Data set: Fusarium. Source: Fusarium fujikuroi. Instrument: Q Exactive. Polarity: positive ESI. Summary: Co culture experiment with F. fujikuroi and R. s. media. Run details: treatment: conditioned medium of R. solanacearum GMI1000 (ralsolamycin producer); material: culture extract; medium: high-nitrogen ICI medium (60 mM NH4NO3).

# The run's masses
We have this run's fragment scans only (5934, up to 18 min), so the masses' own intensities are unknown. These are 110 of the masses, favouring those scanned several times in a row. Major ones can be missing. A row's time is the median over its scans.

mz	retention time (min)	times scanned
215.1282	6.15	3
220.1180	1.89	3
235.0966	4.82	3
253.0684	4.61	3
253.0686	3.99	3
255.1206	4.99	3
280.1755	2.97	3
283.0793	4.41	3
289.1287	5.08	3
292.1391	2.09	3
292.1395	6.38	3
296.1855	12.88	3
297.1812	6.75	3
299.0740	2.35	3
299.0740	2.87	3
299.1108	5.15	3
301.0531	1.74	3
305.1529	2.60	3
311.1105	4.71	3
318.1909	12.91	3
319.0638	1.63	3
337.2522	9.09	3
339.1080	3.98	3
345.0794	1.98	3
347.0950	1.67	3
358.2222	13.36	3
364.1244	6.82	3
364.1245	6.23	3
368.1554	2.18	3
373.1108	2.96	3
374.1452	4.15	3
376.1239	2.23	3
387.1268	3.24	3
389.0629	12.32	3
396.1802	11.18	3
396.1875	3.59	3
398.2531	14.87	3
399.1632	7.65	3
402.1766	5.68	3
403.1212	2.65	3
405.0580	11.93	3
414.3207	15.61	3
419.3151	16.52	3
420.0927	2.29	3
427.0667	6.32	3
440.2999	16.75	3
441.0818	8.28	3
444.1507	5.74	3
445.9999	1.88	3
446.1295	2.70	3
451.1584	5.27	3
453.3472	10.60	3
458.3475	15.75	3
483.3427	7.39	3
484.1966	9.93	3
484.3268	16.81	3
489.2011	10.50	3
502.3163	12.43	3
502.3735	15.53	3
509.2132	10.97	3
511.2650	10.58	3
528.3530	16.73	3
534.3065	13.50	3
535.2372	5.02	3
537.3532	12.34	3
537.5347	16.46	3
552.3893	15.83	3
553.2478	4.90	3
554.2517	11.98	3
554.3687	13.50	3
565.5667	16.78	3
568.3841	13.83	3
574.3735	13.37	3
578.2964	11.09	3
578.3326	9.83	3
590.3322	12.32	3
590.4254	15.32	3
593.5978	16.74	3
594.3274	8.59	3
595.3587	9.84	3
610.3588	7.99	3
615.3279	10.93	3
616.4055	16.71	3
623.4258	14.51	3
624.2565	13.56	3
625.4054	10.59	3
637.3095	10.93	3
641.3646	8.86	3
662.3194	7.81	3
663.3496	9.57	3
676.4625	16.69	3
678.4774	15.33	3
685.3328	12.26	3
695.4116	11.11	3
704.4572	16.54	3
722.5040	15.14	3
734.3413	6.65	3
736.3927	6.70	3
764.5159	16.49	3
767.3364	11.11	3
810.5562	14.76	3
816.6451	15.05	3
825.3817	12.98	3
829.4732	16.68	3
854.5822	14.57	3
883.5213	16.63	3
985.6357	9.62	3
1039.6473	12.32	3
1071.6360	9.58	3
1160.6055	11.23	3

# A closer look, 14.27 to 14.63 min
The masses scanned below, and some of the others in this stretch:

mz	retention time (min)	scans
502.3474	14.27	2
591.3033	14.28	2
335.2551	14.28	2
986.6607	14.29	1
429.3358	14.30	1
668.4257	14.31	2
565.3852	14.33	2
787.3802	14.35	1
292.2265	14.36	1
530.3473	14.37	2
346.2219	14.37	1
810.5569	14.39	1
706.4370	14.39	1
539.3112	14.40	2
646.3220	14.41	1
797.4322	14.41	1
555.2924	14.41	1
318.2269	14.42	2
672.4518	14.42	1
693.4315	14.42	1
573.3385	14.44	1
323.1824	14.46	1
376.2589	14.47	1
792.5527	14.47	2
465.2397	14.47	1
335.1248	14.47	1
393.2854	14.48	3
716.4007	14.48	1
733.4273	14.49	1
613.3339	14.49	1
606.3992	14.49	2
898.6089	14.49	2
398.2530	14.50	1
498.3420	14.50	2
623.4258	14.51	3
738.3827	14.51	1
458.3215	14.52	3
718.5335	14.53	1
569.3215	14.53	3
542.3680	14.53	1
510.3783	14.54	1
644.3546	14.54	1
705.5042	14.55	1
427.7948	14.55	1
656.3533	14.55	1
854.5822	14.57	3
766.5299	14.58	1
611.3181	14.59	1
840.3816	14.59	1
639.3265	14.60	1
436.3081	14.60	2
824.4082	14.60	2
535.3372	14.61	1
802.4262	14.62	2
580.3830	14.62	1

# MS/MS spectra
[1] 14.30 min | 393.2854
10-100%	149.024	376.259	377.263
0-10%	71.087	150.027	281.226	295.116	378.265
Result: Ion formula probably C21H37N4O3+.
Peak assignments:
71.087 = C5H11+
149.024 = C8H5O3+
376.259 = C21H34N3O3+
Structure candidates for C21H33N3O3 [M+NH4]+, most likely first:
CC(C)(C)C(=O)Nc1cc(NC(=O)C(C)(C)C)cc(NC(=O)C(C)(C)C)c1: 25%
none of these: 75%

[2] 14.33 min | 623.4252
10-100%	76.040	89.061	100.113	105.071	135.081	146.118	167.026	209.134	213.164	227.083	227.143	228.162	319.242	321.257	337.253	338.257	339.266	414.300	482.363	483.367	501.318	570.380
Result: Ion formula probably C34H59N2O8+. Likely class: Steroids and steroid derivatives.
Peak assignments:
76.040 = C2H6NO2+
100.113 = C6H14N+
105.071 = C8H9+
135.081 = C9H11O+
146.118 = C7H16NO2+
209.134 = C16H17+
213.164 = C16H21+
227.083 = C13H11N2O2+
227.143 = C16H19O+
228.162 = C15H20N2+•
319.242 = C24H31+
337.253 = C24H33O+
339.266 = C19H35N2O3+
414.300 = C26H40NO3+
482.363 = C31H48NO3+
501.318 = C25H45N2O8+
570.380 = C34H52NO6+

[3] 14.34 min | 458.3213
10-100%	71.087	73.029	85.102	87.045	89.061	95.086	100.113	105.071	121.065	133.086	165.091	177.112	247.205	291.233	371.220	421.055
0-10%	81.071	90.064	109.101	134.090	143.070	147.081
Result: Fragments with one fitting formula: 133.086 C6H13O3+, 121.065 C8H9O+, 109.101 C8H13+, 105.071 C8H9+, 100.113 C6H14N+, 95.086 C7H11+, 89.061 C4H9O2+, 87.045 C4H7O2+, 85.102 C6H13+, 81.071 C6H9+. Commonly read as 133.086 (polyethylene glycol unit), 89.061 (polyethylene glycol unit), though other structures fit.

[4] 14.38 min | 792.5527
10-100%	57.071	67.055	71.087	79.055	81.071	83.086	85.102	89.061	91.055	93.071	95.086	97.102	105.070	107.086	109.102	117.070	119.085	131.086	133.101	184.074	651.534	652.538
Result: Ion formula probably C45H79NO8P+. Likely class: Glycerophospholipids.
Peak assignments:
57.071 = C4H9+
67.055 = C5H7+
71.087 = C5H11+
79.055 = C6H7+
81.071 = C6H9+
83.086 = C6H11+
85.102 = C6H13+
91.055 = C7H7+
93.071 = C7H9+
95.086 = C7H11+
97.102 = C7H13+
105.070 = C8H9+
107.086 = C8H11+
109.102 = C8H13+
117.070 = C9H9+
119.085 = C9H11+
131.086 = C10H11+
133.101 = C10H13+
184.074 = C5H15NO4P+

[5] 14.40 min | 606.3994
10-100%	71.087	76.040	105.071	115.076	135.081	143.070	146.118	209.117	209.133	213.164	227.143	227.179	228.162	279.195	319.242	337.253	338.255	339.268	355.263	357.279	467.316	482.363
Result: Ion formula probably C34H56NO8+.
Peak assignments:
71.087 = C5H11+
76.040 = C2H6NO2+
105.071 = C8H9+
115.076 = C6H11O2+
135.081 = C9H11O+
146.118 = C7H16NO2+
209.117 = C12H17O3+
209.133 = C16H17+
213.164 = C16H21+
227.143 = C16H19O+
319.242 = C24H31+
337.253 = C24H33O+
339.268 = C24H35O+
355.263 = C24H35O2+
357.279 = C24H37O2+
482.363 = C31H48NO3+

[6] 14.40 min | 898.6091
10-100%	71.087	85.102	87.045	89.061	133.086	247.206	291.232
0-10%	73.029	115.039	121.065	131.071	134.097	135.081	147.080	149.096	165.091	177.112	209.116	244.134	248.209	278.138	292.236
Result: Tentatively CCCCCCCCCc1ccc(OCCOCCOCCOCCOCCOCCOCCOCCOCCOCCOCCOCCOCCOCCOCCO)cc1 or a related isomer (C45H84O16, [M+NH4]+).
Peak assignments:
71.087 = C5H11+
85.102 = C6H13+
87.045 = C4H7O2+
89.061 = C4H9O2+
115.039 = C5H7O3+
121.065 = C8H9O+
131.071 = C6H11O3+
133.086 = C6H13O3+
135.081 = C9H11O+
147.080 = C10H11O+
165.091 = C10H13O2+
177.112 = C8H17O4+
244.134 = C15H18NO2+
247.206 = C17H27O+
291.232 = C19H31O2+
Structure candidates for C45H84O16 [M+NH4]+, most likely first:
CCCCCCCCCc1ccc(OCCOCCOCCOCCOCCOCCOCCOCCOCCOCCOCCOCCOCCOCCOCCO)cc1: 39%
CCC(C)CCC(CC)c1ccc(OCCOCCOCCOCCOCCOCCOCCOCCOCCOCCOCCOCCOCCOCCOCCO)cc1: 4%
none of these: 57%

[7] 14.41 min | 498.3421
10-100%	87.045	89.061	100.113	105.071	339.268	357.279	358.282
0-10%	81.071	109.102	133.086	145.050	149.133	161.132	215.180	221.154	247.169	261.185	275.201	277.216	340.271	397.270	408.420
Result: Ion C27H48NO7+, likely [M+NH4]+ of C27H44O7; structure open. Likely class: Steroids and steroid derivatives.
Peak assignments:
87.045 = C4H7O2+
105.071 = C8H9+
109.102 = C8H13+
145.050 = C6H9O4+
215.180 = C16H23+
221.154 = C14H21O2+
261.185 = C17H25O2+
275.201 = C18H27O2+
339.268 = C24H35O+
357.279 = C24H37O2+

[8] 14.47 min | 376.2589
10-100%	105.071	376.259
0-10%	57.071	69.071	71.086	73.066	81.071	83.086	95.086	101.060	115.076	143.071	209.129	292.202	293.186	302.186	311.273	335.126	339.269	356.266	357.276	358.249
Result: Ion formula probably C21H34N3O3+.
Peak assignments:
69.071 = C5H9+
71.086 = C5H11+
73.066 = C4H9O+
81.071 = C6H9+
83.086 = C6H11+
95.086 = C7H11+
101.060 = C5H9O2+
105.071 = C8H9+
115.076 = C6H11O2+
209.129 = C11H17N2O2+
292.202 = C16H26N3O2+
293.186 = C16H25N2O3+
302.186 = C17H24N3O2+
358.249 = C21H32N3O2+
376.259 = C21H34N3O3+ (precursor)

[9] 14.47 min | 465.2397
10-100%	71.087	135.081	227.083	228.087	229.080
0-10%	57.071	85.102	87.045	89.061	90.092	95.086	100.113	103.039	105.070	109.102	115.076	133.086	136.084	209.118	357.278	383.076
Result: Tentatively CCCCOCC(O)COc1ccc(C(C)(C)c2ccc(OCC(O)CCl)c(C)c2)cc1 or a related isomer (C26H37ClO5, [M+H]+). Likely class: Benzene and substituted derivatives.
Peak assignments:
71.087 = C5H11+
135.081 = C9H11O+
209.118 = C12H17O3+
227.083 = C12H16ClO2+

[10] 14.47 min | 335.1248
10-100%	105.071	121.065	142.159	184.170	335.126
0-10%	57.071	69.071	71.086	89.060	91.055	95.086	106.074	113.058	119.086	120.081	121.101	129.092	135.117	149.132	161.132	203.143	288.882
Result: Likely Benzyl butyl phthalate, CCCCOC(=O)c1ccccc1C(=O)OCc1ccccc1 or a close isomer (C19H20O4, [M+Na]+). Likely class: Benzene and substituted derivatives. Another ion of the same compound would help confirm this.
Peak assignments:
71.086 = C5H11+
91.055 = C7H7+
105.071 = C8H9+
119.086 = C9H11+
121.065 = C8H9O+
335.126 = C19H20NaO4+ (precursor)

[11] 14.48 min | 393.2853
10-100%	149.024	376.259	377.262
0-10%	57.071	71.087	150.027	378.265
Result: Ion formula probably C21H37N4O3+.
Peak assignments:
149.024 = C8H5O3+
376.259 = C21H34N3O3+
Structure candidates for C21H33N3O3 [M+NH4]+, most likely first:
CC(C)(C)C(=O)Nc1cc(NC(=O)C(C)(C)C)cc(NC(=O)C(C)(C)C)c1: 25%
none of these: 75%

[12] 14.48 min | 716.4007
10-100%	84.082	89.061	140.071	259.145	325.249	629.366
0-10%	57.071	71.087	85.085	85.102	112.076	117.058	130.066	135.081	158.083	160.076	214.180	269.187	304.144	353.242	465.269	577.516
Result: Fragments with one fitting formula: 140.071 C7H10NO2+, 135.081 C9H11O+, 130.066 C9H8N+, 112.076 C6H10NO+, 89.061 C4H9O2+, 84.082 C5H10N+. Commonly read as 84.082 (lysine or pipecolate immonium), though other structures fit.

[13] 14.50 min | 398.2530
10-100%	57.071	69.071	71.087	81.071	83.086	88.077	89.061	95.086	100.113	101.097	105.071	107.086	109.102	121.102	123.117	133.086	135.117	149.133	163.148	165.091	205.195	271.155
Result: Ion formula probably C21H36NO6+.
Peak assignments:
57.071 = C4H9+
69.071 = C5H9+
71.087 = C5H11+
81.071 = C6H9+
83.086 = C6H11+
95.086 = C7H11+
101.097 = C6H13O+
105.071 = C8H9+
107.086 = C8H11+
109.102 = C8H13+
121.102 = C9H13+
123.117 = C9H15+
135.117 = C10H15+
149.133 = C11H17+
163.148 = C12H19+
165.091 = C10H13O2+
205.195 = C15H25+
271.155 = C14H23O5+

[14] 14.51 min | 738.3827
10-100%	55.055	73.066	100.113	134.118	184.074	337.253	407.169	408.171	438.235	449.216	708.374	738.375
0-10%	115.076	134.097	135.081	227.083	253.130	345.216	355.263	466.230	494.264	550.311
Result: Neutral losses: CH2O to 708.374. Fragments with one fitting formula: 135.081 C9H11O+, 134.118 C6H16NO2+, 134.097 C9H12N+, 115.076 C6H11O2+, 100.113 C6H14N+.

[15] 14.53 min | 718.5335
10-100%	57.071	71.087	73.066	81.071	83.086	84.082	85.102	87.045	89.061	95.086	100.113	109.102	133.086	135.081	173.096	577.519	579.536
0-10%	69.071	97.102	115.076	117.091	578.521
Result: Fragments with one fitting formula: 135.081 C9H11O+, 133.086 C6H13O3+, 117.091 C6H13O2+, 115.076 C6H11O2+, 109.102 C8H13+, 100.113 C6H14N+, 97.102 C7H13+, 95.086 C7H11+, 89.061 C4H9O2+, 87.045 C4H7O2+, 85.102 C6H13+, 84.082 C5H10N+, 83.086 C6H11+, 81.071 C6H9+. Commonly read as 133.086 (polyethylene glycol unit), 89.061 (polyethylene glycol unit), 84.082 (lysine or pipecolate immonium), though other structures fit.

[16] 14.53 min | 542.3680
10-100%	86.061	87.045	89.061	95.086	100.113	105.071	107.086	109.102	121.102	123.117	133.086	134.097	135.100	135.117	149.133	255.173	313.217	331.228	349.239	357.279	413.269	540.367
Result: Fragments with one fitting formula: 149.133 C11H17+, 135.117 C10H15+, 134.097 C9H12N+, 133.086 C6H13O3+, 123.117 C9H15+, 121.102 C9H13+, 109.102 C8H13+, 107.086 C8H11+, 105.071 C8H9+, 100.113 C6H14N+, 95.086 C7H11+, 89.061 C4H9O2+, 87.045 C4H7O2+, 86.061 C4H8NO+. Commonly read as 133.086 (polyethylene glycol unit), 89.061 (polyethylene glycol unit), though other structures fit.

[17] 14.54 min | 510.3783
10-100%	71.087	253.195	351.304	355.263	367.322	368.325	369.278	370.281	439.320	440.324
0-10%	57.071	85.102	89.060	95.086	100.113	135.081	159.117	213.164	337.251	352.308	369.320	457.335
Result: Ion C29H52NO6+, likely [M+NH4]+ of C29H48O6; structure open.

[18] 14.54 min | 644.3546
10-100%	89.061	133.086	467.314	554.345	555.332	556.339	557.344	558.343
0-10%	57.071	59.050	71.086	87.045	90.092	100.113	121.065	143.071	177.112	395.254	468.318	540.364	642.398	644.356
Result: Ion formula probably C34H55KNO8+. Another ion of the same compound would help confirm this.

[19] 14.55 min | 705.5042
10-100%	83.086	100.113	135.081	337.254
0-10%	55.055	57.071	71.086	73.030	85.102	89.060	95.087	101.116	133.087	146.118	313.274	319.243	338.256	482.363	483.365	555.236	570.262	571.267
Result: Fragments with one fitting formula: 146.118 C7H16NO2+, 135.081 C9H11O+, 100.113 C6H14N+, 89.060 C4H9O2+, 83.086 C6H11+. Ranked ion formulas (unconfirmed): C40H69N2O8+, score 0.32.

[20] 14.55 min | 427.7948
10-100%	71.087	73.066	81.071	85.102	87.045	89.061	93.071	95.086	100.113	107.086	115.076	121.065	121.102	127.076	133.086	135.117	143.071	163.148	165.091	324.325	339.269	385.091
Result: Fragments with one fitting formula: 163.148 C12H19+, 135.117 C10H15+, 133.086 C6H13O3+, 127.076 C7H11O2+, 121.102 C9H13+, 121.065 C8H9O+, 115.076 C6H11O2+, 107.086 C8H11+, 100.113 C6H14N+, 95.086 C7H11+, 93.071 C7H9+, 89.061 C4H9O2+, 87.045 C4H7O2+, 85.102 C6H13+, 81.071 C6H9+. Commonly read as 133.086 (polyethylene glycol unit), 89.061 (polyethylene glycol unit), though other structures fit.

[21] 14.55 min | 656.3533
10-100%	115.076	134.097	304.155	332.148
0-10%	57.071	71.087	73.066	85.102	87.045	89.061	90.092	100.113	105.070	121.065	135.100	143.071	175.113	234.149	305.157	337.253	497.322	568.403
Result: Fragments with one fitting formula: 134.097 C9H12N+, 115.076 C6H11O2+, 100.113 C6H14N+, 89.061 C4H9O2+. Ranked ion formulas (unconfirmed): C35H50N3O9+, score 0.15.

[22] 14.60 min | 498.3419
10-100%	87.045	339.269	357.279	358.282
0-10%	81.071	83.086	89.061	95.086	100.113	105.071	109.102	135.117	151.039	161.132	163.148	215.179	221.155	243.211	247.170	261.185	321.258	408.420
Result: Ion C27H48NO7+, likely [M+NH4]+ of C27H44O7; structure open. Likely class: Steroids and steroid derivatives.
Peak assignments:
81.071 = C6H9+
87.045 = C4H7O2+
95.086 = C7H11+
105.071 = C8H9+
109.102 = C8H13+
215.179 = C16H23+
221.155 = C14H21O2+
247.170 = C16H23O2+
321.258 = C24H33+
339.269 = C24H35O+
357.279 = C24H37O2+

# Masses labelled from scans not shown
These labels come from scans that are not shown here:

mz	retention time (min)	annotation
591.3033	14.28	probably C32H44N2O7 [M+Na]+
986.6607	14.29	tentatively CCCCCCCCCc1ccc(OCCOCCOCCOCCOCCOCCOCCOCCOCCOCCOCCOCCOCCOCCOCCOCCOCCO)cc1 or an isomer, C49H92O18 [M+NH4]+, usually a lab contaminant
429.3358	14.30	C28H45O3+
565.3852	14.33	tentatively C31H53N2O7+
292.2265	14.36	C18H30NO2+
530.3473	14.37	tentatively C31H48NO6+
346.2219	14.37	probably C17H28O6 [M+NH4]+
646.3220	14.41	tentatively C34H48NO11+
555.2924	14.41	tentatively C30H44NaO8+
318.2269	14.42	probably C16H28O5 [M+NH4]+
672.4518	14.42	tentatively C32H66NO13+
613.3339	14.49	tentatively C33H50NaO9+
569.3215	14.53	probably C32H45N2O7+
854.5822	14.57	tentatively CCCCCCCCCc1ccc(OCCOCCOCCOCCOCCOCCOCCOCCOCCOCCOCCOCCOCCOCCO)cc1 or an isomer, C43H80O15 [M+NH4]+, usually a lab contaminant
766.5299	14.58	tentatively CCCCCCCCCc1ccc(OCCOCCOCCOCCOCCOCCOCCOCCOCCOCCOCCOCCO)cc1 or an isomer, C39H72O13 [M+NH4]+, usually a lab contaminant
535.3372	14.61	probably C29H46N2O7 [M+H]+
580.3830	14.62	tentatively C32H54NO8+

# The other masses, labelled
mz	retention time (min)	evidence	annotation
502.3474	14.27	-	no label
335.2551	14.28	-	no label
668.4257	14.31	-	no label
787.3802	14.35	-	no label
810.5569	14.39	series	probably a PEG-type polymer or detergent, one of a series with steps of C2H4O
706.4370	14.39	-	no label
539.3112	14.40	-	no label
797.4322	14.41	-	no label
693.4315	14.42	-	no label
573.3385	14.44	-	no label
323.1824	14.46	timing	probably [M+Na]+ of the molecule that gives 318.2269 (C16H28O5)
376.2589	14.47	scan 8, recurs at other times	tentatively C21H34N3O3+ (perhaps background, or a peak's tail)
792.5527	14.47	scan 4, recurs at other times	tentatively C45H79NO8P+ (perhaps background, or a peak's tail)
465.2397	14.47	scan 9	tentatively CCCCOCC(O)COc1ccc(C(C)(C)c2ccc(OCC(O)CCl)c(C)c2)cc1 or an isomer, C26H37ClO5 [M+H]+
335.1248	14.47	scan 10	likely Benzyl butyl phthalate or an isomer, C19H20O4 [M+Na]+, usually a lab contaminant
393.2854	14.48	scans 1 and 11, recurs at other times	tentatively C21H37N4O3+ (perhaps background, or a peak's tail)
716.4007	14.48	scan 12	no label
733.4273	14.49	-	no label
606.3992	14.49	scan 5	tentatively C34H56NO8+
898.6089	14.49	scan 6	tentatively CCCCCCCCCc1ccc(OCCOCCOCCOCCOCCOCCOCCOCCOCCOCCOCCOCCOCCOCCOCCO)cc1 or an isomer, C45H84O16 [M+NH4]+, usually a lab contaminant
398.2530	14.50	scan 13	tentatively C21H36NO6+
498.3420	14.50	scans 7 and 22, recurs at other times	probably C27H44O7 [M+NH4]+ (perhaps background, or a peak's tail)
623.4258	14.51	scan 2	tentatively C34H59N2O8+
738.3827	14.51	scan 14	no label
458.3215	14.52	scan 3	no label
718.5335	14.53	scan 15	no label
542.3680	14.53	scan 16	no label
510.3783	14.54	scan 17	probably C29H48O6 [M+NH4]+
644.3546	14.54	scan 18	tentatively C34H55KNO8+
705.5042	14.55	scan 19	no label
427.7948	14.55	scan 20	no label
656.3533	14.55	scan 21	no label
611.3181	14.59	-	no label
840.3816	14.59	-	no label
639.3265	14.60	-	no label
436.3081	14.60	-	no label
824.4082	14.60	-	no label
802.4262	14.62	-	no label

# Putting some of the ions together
- At 14.42 min, 2 masses probably come from one molecule, C16H28O5: 318.2269 [M+NH4]+ and 323.1824 [M+Na]+.